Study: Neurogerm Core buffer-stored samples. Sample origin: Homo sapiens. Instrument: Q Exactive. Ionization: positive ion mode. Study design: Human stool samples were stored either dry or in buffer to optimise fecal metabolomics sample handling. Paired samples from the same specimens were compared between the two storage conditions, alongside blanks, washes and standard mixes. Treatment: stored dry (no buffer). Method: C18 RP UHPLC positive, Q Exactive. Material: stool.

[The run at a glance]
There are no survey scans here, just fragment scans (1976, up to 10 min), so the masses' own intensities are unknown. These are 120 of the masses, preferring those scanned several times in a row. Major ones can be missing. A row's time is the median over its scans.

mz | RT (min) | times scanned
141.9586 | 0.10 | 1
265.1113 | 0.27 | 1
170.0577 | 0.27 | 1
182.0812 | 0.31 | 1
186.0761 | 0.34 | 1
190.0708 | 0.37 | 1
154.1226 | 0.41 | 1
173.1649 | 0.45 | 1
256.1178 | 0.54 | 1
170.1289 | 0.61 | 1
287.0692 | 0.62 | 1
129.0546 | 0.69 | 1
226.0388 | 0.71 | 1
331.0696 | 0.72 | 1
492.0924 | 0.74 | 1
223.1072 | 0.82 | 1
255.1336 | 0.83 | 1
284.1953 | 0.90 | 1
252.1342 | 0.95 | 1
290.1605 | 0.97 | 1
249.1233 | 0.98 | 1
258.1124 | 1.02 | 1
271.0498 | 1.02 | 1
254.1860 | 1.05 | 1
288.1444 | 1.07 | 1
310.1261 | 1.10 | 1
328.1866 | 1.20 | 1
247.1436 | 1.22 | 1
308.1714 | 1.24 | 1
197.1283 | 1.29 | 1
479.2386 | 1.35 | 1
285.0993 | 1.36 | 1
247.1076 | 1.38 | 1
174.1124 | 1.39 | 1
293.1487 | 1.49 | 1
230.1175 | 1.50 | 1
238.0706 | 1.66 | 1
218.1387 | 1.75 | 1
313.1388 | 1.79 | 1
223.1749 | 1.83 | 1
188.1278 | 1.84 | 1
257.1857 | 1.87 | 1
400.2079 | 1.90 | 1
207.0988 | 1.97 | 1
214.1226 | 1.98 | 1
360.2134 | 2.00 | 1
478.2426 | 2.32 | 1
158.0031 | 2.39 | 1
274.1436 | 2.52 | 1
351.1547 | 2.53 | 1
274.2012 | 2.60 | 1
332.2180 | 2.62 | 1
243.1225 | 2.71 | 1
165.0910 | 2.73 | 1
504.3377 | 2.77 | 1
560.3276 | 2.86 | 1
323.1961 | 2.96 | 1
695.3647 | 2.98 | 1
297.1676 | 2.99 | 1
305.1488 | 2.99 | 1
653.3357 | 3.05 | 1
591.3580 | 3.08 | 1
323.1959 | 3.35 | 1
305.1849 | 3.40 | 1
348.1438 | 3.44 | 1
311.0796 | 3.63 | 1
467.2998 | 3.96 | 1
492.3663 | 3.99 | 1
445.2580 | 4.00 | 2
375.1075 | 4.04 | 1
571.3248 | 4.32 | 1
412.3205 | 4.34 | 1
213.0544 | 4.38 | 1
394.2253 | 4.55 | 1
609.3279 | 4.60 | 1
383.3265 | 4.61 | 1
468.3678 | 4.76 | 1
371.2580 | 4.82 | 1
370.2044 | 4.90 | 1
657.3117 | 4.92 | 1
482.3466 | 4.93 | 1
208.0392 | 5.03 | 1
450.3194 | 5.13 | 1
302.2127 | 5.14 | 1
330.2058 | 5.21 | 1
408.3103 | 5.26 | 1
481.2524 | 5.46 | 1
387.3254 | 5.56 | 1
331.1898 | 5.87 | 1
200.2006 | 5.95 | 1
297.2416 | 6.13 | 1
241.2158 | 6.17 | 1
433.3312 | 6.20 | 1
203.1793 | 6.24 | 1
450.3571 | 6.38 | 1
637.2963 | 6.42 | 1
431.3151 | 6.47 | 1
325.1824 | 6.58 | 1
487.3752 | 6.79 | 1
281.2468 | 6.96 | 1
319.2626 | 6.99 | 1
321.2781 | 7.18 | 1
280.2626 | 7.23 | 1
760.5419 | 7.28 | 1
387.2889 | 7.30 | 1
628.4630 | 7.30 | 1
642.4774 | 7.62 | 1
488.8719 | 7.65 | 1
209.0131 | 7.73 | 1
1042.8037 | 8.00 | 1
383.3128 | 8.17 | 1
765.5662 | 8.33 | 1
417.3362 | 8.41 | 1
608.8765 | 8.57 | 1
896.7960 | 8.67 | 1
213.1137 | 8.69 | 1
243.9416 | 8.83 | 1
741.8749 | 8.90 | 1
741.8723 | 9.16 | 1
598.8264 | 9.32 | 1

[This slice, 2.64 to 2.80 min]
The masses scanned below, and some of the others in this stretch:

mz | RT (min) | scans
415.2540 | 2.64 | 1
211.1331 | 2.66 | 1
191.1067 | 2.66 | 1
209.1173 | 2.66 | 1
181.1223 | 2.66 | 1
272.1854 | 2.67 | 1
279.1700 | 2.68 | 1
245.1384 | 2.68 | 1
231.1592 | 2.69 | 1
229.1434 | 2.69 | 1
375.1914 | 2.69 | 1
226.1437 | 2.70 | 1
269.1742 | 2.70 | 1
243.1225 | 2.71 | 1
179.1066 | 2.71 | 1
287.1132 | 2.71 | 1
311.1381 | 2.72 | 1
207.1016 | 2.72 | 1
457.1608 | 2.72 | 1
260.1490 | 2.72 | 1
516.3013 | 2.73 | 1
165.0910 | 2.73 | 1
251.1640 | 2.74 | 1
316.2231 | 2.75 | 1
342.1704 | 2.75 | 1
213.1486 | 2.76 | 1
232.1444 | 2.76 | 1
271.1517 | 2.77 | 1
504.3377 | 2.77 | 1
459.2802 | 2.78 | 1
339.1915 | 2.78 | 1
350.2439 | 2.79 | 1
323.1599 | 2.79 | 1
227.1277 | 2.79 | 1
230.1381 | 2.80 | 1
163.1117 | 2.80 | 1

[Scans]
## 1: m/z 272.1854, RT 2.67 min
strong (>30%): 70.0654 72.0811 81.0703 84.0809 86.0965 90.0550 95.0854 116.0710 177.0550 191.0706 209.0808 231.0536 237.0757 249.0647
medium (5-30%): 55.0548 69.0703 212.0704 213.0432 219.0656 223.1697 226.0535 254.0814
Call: Best ion formula, uncertain: C14H26NO4+. Confidence 0.57.
Assigned peaks: 55.0548 C4H7+; 69.0703 C5H9+; 70.0654 C4H8N+; 72.0811 C4H10N+; 81.0703 C6H9+; 84.0809 C5H10N+; 86.0965 C5H12N+; 90.0550 C3H8NO2+; 95.0854 C7H11+; 116.0710 C5H10NO2+

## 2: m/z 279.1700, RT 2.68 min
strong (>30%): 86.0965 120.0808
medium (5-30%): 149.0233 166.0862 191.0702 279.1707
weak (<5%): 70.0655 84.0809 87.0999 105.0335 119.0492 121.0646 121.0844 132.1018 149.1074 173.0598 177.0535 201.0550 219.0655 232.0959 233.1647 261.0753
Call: C15H22N2O3, [M+H]+: H-Leu-Phe-OH or an isomer (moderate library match). CC(C)CC(N)C(=O)NC(Cc1ccccc1)C(=O)O The isomer H-Phe-Leu-OH (CC(C)CC(NC(=O)C(N)Cc1ccccc1)C(=O)O) fits about as well. Class: Carboxylic acids and derivatives.
Assigned peaks: 70.0655 C4H8N+; 84.0809 C5H10N+; 86.0965 C5H12N+; 120.0808 C8H10N+; 132.1018 C6H14NO2+; 149.0233 C8H5O3+; 166.0862 C9H12NO2+; 279.1707 C15H23N2O3+ (precursor)

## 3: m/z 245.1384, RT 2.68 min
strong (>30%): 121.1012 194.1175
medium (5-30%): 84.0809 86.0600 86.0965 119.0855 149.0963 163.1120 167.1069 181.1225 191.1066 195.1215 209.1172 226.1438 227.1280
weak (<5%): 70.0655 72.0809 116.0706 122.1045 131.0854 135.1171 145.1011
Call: C12H21O5+; most likely C12H20O5 as [M+H]+. No structure assigned. Confidence 0.95.
Assigned peaks: 119.0855 C9H11+; 121.1012 C9H13+; 135.1171 C10H15+; 145.1011 C11H13+; 149.0963 C10H13O+; 163.1120 C11H15O+; 167.1069 C10H15O2+ (C2H6O3 lost); 181.1225 C11H17O2+ (CH2O2 + H2O lost); 191.1066 C12H15O2+ (3 H2O lost); 209.1172 C12H17O3+ (2 H2O lost); 227.1280 C12H19O4+ (H2O lost)

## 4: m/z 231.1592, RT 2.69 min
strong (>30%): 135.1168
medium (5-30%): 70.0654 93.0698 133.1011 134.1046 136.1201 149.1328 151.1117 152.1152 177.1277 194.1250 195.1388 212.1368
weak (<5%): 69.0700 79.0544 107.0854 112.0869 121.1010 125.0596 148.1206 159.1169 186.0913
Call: C12H23O4+; most likely C12H22O4 as [M+H]+. No structure assigned. Confidence 0.98.
Assigned peaks: 79.0544 C6H7+; 93.0698 C7H9+; 107.0854 C8H11+; 125.0596 C7H9O2+; 133.1011 C10H13+; 135.1168 C10H15+; 149.1328 C11H17+; 151.1117 C10H15O+; 177.1277 C12H17O+ (3 H2O lost); 195.1388 C12H19O2+ (2 H2O lost)

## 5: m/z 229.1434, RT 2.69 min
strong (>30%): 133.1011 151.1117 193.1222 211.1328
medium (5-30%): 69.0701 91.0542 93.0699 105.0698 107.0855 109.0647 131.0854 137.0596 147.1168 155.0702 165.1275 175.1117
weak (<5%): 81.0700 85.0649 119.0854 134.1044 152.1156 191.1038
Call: C12H21O4+; most likely C12H20O4 as [M+H]+. No structure assigned. Confidence 0.94.
Ranked candidates for C12H20O4 [M+H]+: 0.09 11-hydroxy-9,10-dihydrojasmonic acid, CC(O)CCCC1C(=O)CCC1CC(=O)O; 0.06 12-hydroxy-9,10-dihydrojasmonic acid, O=C(O)CC1CCC(=O)C1CCCCCO; 0.03 CCC(O)CCC1C(=O)CCC1CC(=O)O (in silico); 0.82 not listed
Assigned peaks: 69.0701 C5H9+; 91.0542 C7H7+; 93.0699 C7H9+; 105.0698 C8H9+; 107.0855 C8H11+; 109.0647 C7H9O+; 119.0854 C9H11+; 131.0854 C10H11+; 133.1011 C10H13+; 147.1168 C11H15+; 151.1117 C10H15O+ (C2H6O3 lost); 155.0702 C8H11O3+ (C4H10O lost); 165.1275 C11H17O+ (CH2O2 + H2O lost); 175.1117 C12H15O+ (3 H2O lost); 193.1222 C12H17O2+ (2 H2O lost); 211.1328 C12H19O3+ (H2O lost)

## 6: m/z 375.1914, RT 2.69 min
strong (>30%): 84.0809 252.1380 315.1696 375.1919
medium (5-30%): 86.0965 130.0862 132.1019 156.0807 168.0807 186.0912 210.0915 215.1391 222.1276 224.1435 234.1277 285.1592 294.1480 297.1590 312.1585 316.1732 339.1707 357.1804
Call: C20H27N2O5+; most likely C20H26N2O5 as [M+H]+. No structure assigned. Confidence 0.89.
Assigned peaks: 84.0809 C5H10N+; 86.0965 C5H12N+; 130.0862 C6H12NO2+; 132.1019 C6H14NO2+; 156.0807 C11H10N+; 168.0807 C12H10N+; 186.0912 C12H12NO+; 210.0915 C14H12NO+; 215.1391 C10H19N2O3+; 222.1276 C16H16N+; 224.1435 C16H18N+; 234.1277 C17H16N+; 252.1380 C17H18NO+; 285.1592 C17H21N2O2+ (C3H6O3 lost); 294.1480 C19H20NO2+; 297.1590 C18H21N2O2+ (C2H6O3 lost); 312.1585 C19H22NO3+ (CH5NO2 lost); 315.1696 C18H23N2O3+ (C2H4O2 lost); 339.1707 C20H23N2O3+ (2 H2O lost); 357.1804 C20H25N2O4+ (H2O lost); 375.1919 C20H27N2O5+ (precursor)

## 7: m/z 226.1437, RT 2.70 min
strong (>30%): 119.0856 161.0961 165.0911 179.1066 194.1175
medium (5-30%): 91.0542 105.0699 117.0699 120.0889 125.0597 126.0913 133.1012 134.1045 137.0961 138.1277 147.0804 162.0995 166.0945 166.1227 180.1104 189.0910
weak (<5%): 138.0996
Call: Best ion formula, uncertain: C12H20NO3+. Confidence 0.59.
Assigned peaks: 91.0542 C7H7+; 105.0699 C8H9+; 117.0699 C9H9+; 119.0856 C9H11+; 125.0597 C7H9O2+; 126.0913 C7H12NO+; 133.1012 C10H13+ (C2H7NO3 lost); 137.0961 C9H13O+ (C3H7NO2 lost); 138.1277 C9H16N+ (C3H4O3 lost); 147.0804 C10H11O+; 161.0961 C11H13O+; 165.0911 C10H13O2+ (C2H7NO lost); 166.1227 C10H16NO+ (C2H4O2 lost); 179.1066 C11H15O2+ (CH5NO lost); 194.1175 C11H16NO2+ (CH4O lost)

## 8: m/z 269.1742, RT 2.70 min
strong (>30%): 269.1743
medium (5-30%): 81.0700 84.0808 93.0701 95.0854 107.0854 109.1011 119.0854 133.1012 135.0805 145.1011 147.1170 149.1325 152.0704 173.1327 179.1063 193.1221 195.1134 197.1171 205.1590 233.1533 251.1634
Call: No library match. No formula scored well. Losses from the precursor: H2O to 251.1634, 2 H2O to 233.1533, CH2O2 + H2O to 205.1590. By mass alone: 149.1325 C11H17+, 147.1170 C11H15+, 135.0805 C9H11O+, 133.1012 C10H13+, 119.0854 C9H11+, 109.1011 C8H13+, 107.0854 C8H11+, 95.0854 C7H11+, 93.0701 C7H9+, 84.0808 C5H10N+, 81.0700 C6H9+. Commonly read as 84.0808 (lysine or pipecolate immonium), though other structures fit.

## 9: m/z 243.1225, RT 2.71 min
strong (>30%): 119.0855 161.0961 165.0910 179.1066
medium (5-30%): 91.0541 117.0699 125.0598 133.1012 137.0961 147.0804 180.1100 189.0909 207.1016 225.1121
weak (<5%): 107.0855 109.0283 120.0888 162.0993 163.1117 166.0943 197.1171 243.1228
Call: Composition C12H19O5+; not identified further. Confidence 1.00.
Assigned peaks: 91.0541 C7H7+; 117.0699 C9H9+; 119.0855 C9H11+; 125.0598 C7H9O2+; 133.1012 C10H13+; 137.0961 C9H13O+; 147.0804 C10H11O+; 161.0961 C11H13O+; 165.0910 C10H13O2+ (C2H6O3 lost); 179.1066 C11H15O2+ (CH2O2 + H2O lost); 189.0909 C12H13O2+ (3 H2O lost); 207.1016 C12H15O3+ (2 H2O lost); 225.1121 C12H17O4+ (H2O lost); 243.1228 C12H19O5+ (precursor)

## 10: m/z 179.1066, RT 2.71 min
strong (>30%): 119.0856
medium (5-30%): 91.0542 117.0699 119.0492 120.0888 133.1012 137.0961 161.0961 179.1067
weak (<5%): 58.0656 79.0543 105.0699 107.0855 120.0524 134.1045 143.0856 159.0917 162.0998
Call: C11H15O2+; most likely C11H14O2 as [M+H]+. No structure assigned. Confidence 0.78.
Assigned peaks: 91.0542 C7H7+ (C4H8O2 lost); 105.0699 C8H9+ (C3H6O2 lost); 117.0699 C9H9+ (C2H6O2 lost); 119.0492 C8H7O+ (C3H8O lost); 119.0856 C9H11+ (C2H4O2 lost); 133.1012 C10H13+ (CH2O2 lost); 137.0961 C9H13O+ (C2H2O lost); 161.0961 C11H13O+ (H2O lost); 179.1067 C11H15O2+ (precursor)

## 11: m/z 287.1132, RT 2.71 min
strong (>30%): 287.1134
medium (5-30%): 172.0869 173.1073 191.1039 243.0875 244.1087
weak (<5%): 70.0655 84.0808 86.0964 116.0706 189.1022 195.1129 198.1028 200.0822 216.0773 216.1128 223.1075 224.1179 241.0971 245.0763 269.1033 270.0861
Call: [M+H]+ of C14H14N4O3; best candidate, uncertain: 10-(2-hydroxyethyl)-7,8-dimethylbenzo[g]pteridine-2,4-dione, Cc1cc2nc3c(=O)[nH]c(=O)nc-3n(CCO)c2cc1C. Confidence 0.62. Likely class: Pteridines and derivatives.
Ranked candidates for C14H14N4O3 [M+H]+: 0.62 10-(2-hydroxyethyl)-7,8-dimethylbenzo[g]pteridine-2,4-dione, Cc1cc2nc3c(=O)[nH]c(=O)nc-3n(CCO)c2cc1C; 0.38 not listed
Assigned peaks: 70.0655 C4H8N+; 84.0808 C5H10N+; 116.0706 C5H10NO2+; 172.0869 C10H10N3+; 173.1073 C11H13N2+; 189.1022 C11H13N2O+ (C3H2N2O2 lost); 198.1028 C12H12N3+ (C2H3NO3 lost); 200.0822 C11H10N3O+ (C3H5NO2 lost); 216.0773 C11H10N3O2+ (C3H5NO lost); 216.1128 C12H14N3O+ (C2HNO2 lost); 243.0875 C12H11N4O2+ (C2H4O lost); 244.1087 C13H14N3O2+ (HNCO lost); 269.1033 C14H13N4O2+ (H2O lost); 270.0861 C14H12N3O3+ (NH3 lost); 287.1134 C14H15N4O3+ (precursor)

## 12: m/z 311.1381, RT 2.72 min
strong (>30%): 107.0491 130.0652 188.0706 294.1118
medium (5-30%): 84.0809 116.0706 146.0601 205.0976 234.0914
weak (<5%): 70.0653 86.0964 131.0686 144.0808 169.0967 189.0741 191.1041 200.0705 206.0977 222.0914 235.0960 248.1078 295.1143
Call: Tentatively O=C(O)C(Cc1c[nH]c2ccccc12)NCc1ccc(O)cc1 or a related isomer (C18H18N2O3, [M+H]+). Confidence 0.52.
Ranked candidates for C18H18N2O3 [M+H]+: 0.31 O=C(O)C(Cc1c[nH]c2ccccc12)NCc1ccc(O)cc1; 0.69 not listed
Assigned peaks: 84.0809 C5H10N+; 107.0491 C7H7O+; 116.0706 C5H10NO2+; 130.0652 C9H8N+; 146.0601 C9H8NO+; 188.0706 C11H10NO2+; 200.0705 C12H10NO2+; 205.0976 C11H13N2O2+; 234.0914 C16H12NO+ (C2H7NO2 lost); 294.1118 C18H16NO3+ (NH3 lost)

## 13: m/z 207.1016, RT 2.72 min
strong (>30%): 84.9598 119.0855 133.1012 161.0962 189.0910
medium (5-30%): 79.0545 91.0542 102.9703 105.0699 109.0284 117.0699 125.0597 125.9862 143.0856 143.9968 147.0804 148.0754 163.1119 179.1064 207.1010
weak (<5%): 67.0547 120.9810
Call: Composition C12H15O3+; not identified further. Confidence 1.00.
Assigned peaks: 67.0547 C5H7+; 79.0545 C6H7+; 91.0542 C7H7+; 105.0699 C8H9+; 109.0284 C6H5O2+ (C6H10O lost); 117.0699 C9H9+ (C3H6O3 lost); 119.0855 C9H11+ (C3H4O3 lost); 125.0597 C7H9O2+ (C5H6O lost); 133.1012 C10H13+ (C2H2O3 lost); 143.0856 C11H11+ (CH2O2 + H2O lost); 147.0804 C10H11O+ (C2H4O2 lost); 161.0962 C11H13O+ (CH2O2 lost); 163.1119 C11H15O+ (CO2 lost); 179.1064 C11H15O2+ (CO lost); 189.0910 C12H13O2+ (H2O lost); 207.1010 C12H15O3+ (precursor)

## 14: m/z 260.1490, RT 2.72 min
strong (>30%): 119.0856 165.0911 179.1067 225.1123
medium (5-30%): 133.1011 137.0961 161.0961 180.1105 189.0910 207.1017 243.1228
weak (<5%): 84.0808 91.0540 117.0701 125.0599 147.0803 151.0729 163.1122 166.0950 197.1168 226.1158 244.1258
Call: C12H22NO5+; most likely C12H18O5 as [M+NH4]+. No structure assigned. Confidence 0.98.
Assigned peaks: 119.0856 C9H11+; 133.1011 C10H13+; 137.0961 C9H13O+; 147.0803 C10H11O+; 161.0961 C11H13O+; 165.0911 C10H13O2+; 179.1067 C11H15O2+; 189.0910 C12H13O2+; 207.1017 C12H15O3+ (2 H2O + NH3 lost); 225.1123 C12H17O4+ (H2O + NH3 lost); 243.1228 C12H19O5+ (NH3 lost)

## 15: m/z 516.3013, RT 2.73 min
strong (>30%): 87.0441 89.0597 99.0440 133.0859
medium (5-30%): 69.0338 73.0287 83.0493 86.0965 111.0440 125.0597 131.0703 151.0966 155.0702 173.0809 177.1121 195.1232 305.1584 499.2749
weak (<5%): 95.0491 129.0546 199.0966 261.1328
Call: Best ion formula, uncertain: C22H46NO12+. Confidence 0.69.
Ranked candidates for C22H42O12 [M+NH4]+: 0.28 OCCOCCOCCOCCOC1COC2C(OCCOCCOCCOCCO)COC12; 0.06 O=C(CCCCC(=O)OCCOCCOCCOCCO)OCCOCCOCCOCCO; 0.03 OCCOCCOCCOCCOCCOC1COC2C(OCCOCCOCCO)COC12 (in silico); 0.63 not listed
Assigned peaks: 69.0338 C4H5O+; 73.0287 C3H5O2+; 83.0493 C5H7O+; 87.0441 C4H7O2+; 89.0597 C4H9O2+; 95.0491 C6H7O+; 99.0440 C5H7O2+; 111.0440 C6H7O2+; 125.0597 C7H9O2+; 129.0546 C6H9O3+; 131.0703 C6H11O3+; 133.0859 C6H13O3+; 151.0966 C6H15O4+; 155.0702 C8H11O3+; 173.0809 C8H13O4+; 177.1121 C8H17O4+; 195.1232 C8H19O5+; 199.0966 C10H15O4+; 261.1328 C12H21O6+; 499.2749 C22H43O12+ (NH3 lost)

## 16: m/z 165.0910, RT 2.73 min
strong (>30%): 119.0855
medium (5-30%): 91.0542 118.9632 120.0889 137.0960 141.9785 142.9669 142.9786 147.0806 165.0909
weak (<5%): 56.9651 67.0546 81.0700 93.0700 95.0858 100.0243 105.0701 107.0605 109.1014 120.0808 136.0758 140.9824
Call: C10H13O2+; most likely C10H12O2 as [M+H]+. No structure assigned. Confidence 0.83.
Assigned peaks: 91.0542 C7H7+ (C3H6O2 lost); 119.0855 C9H11+ (CH2O2 lost); 137.0960 C9H13O+ (CO lost); 147.0806 C10H11O+ (H2O lost); 165.0909 C10H13O2+ (precursor)

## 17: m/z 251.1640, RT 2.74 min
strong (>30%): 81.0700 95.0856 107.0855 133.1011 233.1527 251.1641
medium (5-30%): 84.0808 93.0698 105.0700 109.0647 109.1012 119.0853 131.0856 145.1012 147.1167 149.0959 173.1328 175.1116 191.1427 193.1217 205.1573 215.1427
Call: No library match. No formula scored well. Losses from the precursor: H2O to 233.1527, 2 H2O to 215.1427, C2H4O2 to 191.1427. By mass alone: 173.1328 C13H17+, 147.1167 C11H15+, 145.1012 C11H13+, 133.1011 C10H13+, 131.0856 C10H11+, 119.0853 C9H11+, 109.1012 C8H13+, 109.0647 C7H9O+, 107.0855 C8H11+, 105.0700 C8H9+, 95.0856 C7H11+, 93.0698 C7H9+, 84.0808 C5H10N+, 81.0700 C6H9+. Commonly read as 84.0808 (lysine or pipecolate immonium), though other structures fit.

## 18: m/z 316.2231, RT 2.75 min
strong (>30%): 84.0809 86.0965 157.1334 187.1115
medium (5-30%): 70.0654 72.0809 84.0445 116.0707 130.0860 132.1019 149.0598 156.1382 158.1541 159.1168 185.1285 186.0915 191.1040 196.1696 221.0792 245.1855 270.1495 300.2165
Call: C15H30N3O4+; most likely C15H29N3O4 as [M+H]+. No structure assigned. A better scan would help confirm this. Confidence 0.87.
Ranked candidates for C15H29N3O4 [M+H]+: 0.06 Ala-Ile-Ile, CCC(C)C(NC(=O)C(NC(=O)C(C)N)C(C)CC)C(=O)O; 0.05 Ala-Ile-Leu, CCC(C)C(NC(=O)C(C)N)C(=O)NC(CC(C)C)C(=O)O; 0.04 Ala-Leu-Ile, CCC(C)C(NC(=O)C(CC(C)C)NC(=O)C(C)N)C(=O)O; 0.03 Ala-Leu-Leu, CC(C)CC(NC(=O)C(CC(C)C)NC(=O)C(C)N)C(=O)O; 0.82 not listed
Assigned peaks: 70.0654 C4H8N+; 72.0809 C4H10N+; 84.0445 C4H6NO+; 84.0809 C5H10N+; 86.0965 C5H12N+; 116.0707 C5H10NO2+; 130.0860 C6H12NO2+; 132.1019 C6H14NO2+; 149.0598 C9H9O2+; 156.1382 C9H18NO+; 157.1334 C8H17N2O+; 158.1541 C9H20NO+; 159.1168 C12H15+; 185.1285 C9H17N2O2+; 187.1115 C13H15O+; 196.1696 C12H22NO+; 245.1855 C12H25N2O3+ (C3H5NO lost)

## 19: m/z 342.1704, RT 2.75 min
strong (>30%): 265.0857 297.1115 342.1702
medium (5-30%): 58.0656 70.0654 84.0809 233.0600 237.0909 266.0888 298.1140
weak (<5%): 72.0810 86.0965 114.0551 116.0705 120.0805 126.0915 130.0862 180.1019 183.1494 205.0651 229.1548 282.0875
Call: C20H24NO4+; most likely C20H24NO4 as [M]+. No structure assigned. Confidence 0.85.
Assigned peaks: 58.0656 C3H8N+; 70.0654 C4H8N+; 84.0809 C5H10N+; 86.0965 C5H12N+; 237.0909 C16H13O2+; 265.0857 C17H13O3+; 297.1115 C18H17O4+ (C2H7N lost); 342.1702 C20H24NO4+ (precursor)

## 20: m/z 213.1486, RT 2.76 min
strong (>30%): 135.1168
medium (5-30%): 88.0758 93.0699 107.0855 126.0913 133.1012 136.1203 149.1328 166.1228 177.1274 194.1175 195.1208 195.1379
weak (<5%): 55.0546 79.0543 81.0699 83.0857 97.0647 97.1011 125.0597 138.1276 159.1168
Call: C12H21O3+; most likely C12H20O3 as [M+H]+. No structure assigned. Confidence 0.93.
Ranked candidates for C12H20O3 [M+H]+: 0.49 cucurbic acid, CCC=CCC1C(O)CCC1CC(=O)O; 0.04 CCC=CCC1CCC(O)C1CC(=O)O; 0.03 CCCCCC12OC(=O)CC1CCC2O; 0.44 not listed
Assigned peaks: 79.0543 C6H7+; 83.0857 C6H11+; 93.0699 C7H9+; 107.0855 C8H11+; 133.1012 C10H13+; 135.1168 C10H15+ (C2H6O3 lost); 149.1328 C11H17+ (CH2O2 + H2O lost); 177.1274 C12H17O+ (2 H2O lost); 195.1379 C12H19O2+ (H2O lost)

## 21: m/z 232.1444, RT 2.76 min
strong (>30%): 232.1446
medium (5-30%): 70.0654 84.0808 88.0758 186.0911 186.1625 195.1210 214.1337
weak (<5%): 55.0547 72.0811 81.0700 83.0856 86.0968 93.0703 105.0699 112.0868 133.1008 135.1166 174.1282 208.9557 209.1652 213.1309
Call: Best ion formula, uncertain: C13H18N3O+. Confidence 0.78.
Assigned peaks: 55.0547 C4H7+; 70.0654 C4H8N+; 72.0811 C4H10N+; 81.0700 C6H9+; 83.0856 C6H11+; 84.0808 C5H10N+; 86.0968 C5H12N+; 88.0758 C4H10NO+; 93.0703 C7H9+; 105.0699 C8H9+; 112.0868 C5H10N3+; 133.1008 C10H13+ (C3H5N3O lost); 135.1166 C10H15+ (C3H3N3O lost); 174.1282 C12H16N+ (CH2N2O lost); 186.0911 C12H12NO+ (CH6N2 lost); 214.1337 C13H16N3+ (H2O lost); 232.1446 C13H18N3O+ (precursor)

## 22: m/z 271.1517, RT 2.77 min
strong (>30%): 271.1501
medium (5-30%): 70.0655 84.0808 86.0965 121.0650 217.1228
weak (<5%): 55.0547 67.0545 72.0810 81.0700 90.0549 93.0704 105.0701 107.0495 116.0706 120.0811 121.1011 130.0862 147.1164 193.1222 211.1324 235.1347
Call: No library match. No formula scored well. By mass alone: 147.1164 C11H15+, 121.1011 C9H13+, 120.0811 C8H10N+, 105.0701 C8H9+, 93.0704 C7H9+, 90.0549 C3H8NO2+, 86.0965 C5H12N+, 84.0808 C5H10N+, 81.0700 C6H9+, 72.0810 C4H10N+, 70.0655 C4H8N+, 67.0545 C5H7+, 55.0547 C4H7+. Commonly read as 120.0811 (phenylalanine immonium), 86.0965 (leucine or isoleucine immonium), 84.0808 (lysine or pipecolate immonium), though other structures fit.

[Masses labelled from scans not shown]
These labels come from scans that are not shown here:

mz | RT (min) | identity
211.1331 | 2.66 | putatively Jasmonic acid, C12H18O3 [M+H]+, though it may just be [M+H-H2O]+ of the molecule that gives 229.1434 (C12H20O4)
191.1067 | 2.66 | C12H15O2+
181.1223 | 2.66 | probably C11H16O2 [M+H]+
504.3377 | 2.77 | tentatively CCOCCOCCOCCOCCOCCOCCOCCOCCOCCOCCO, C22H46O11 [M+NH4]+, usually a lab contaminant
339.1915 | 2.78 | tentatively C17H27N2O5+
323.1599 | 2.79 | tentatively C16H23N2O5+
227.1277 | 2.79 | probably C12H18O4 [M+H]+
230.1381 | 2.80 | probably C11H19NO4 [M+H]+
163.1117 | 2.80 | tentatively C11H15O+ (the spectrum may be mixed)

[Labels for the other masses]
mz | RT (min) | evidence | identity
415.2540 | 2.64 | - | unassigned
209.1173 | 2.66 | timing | probably [M+H-2H2O]+ of the molecule that gives 245.1384 (C12H20O5)
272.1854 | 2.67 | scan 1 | tentatively C14H26NO4+
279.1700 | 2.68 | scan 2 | tentatively H-Leu-Phe-OH or an isomer, C15H22N2O3 [M+H]+
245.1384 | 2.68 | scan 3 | probably C12H20O5 [M+H]+
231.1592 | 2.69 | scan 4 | probably C12H22O4 [M+H]+
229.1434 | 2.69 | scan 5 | probably C12H20O4 [M+H]+
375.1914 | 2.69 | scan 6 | probably C20H26N2O5 [M+H]+
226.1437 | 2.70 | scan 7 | tentatively C12H20NO3+
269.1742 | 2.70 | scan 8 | unassigned
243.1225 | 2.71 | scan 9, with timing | probably [M+H]+ of the molecule that gives 260.1490 (C12H18O5)
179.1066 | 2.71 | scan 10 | probably C11H14O2 [M+H]+
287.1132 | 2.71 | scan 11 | tentatively 10-(2-hydroxyethyl)-7,8-dimethylbenzo[g]pteridine-2,4-dione, C14H14N4O3 [M+H]+
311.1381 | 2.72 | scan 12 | tentatively O=C(O)C(Cc1c[nH]c2ccccc12)NCc1ccc(O)cc1 or an isomer, C18H18N2O3 [M+H]+
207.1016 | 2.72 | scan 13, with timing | probably [M+H-2H2O]+ of the molecule that gives 260.1490 (C12H18O5)
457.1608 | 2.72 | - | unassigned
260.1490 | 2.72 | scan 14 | probably C12H18O5 [M+NH4]+
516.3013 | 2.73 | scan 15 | tentatively C22H46NO12+, in a PEG-type series, so probably a contaminant
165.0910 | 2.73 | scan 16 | probably C10H12O2 [M+H]+
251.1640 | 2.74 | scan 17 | unassigned
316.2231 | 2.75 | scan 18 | probably C15H29N3O4 [M+H]+
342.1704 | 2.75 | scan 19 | probably C20H24NO4 [M]+
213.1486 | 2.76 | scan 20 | probably C12H20O3 [M+H]+
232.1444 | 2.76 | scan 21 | tentatively C13H18N3O+
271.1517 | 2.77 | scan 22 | unassigned
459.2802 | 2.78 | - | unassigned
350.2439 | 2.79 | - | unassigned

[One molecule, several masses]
- At 2.68 min, 2 masses probably come from one molecule, C12H20O5: 245.1384 [M+H]+ and 209.1173 [M+H-2H2O]+.
- At 2.72 min, 3 masses probably come from one molecule, C12H18O5: 260.1490 [M+NH4]+, 243.1225 [M+H]+ and 207.1016 [M+H-2H2O]+.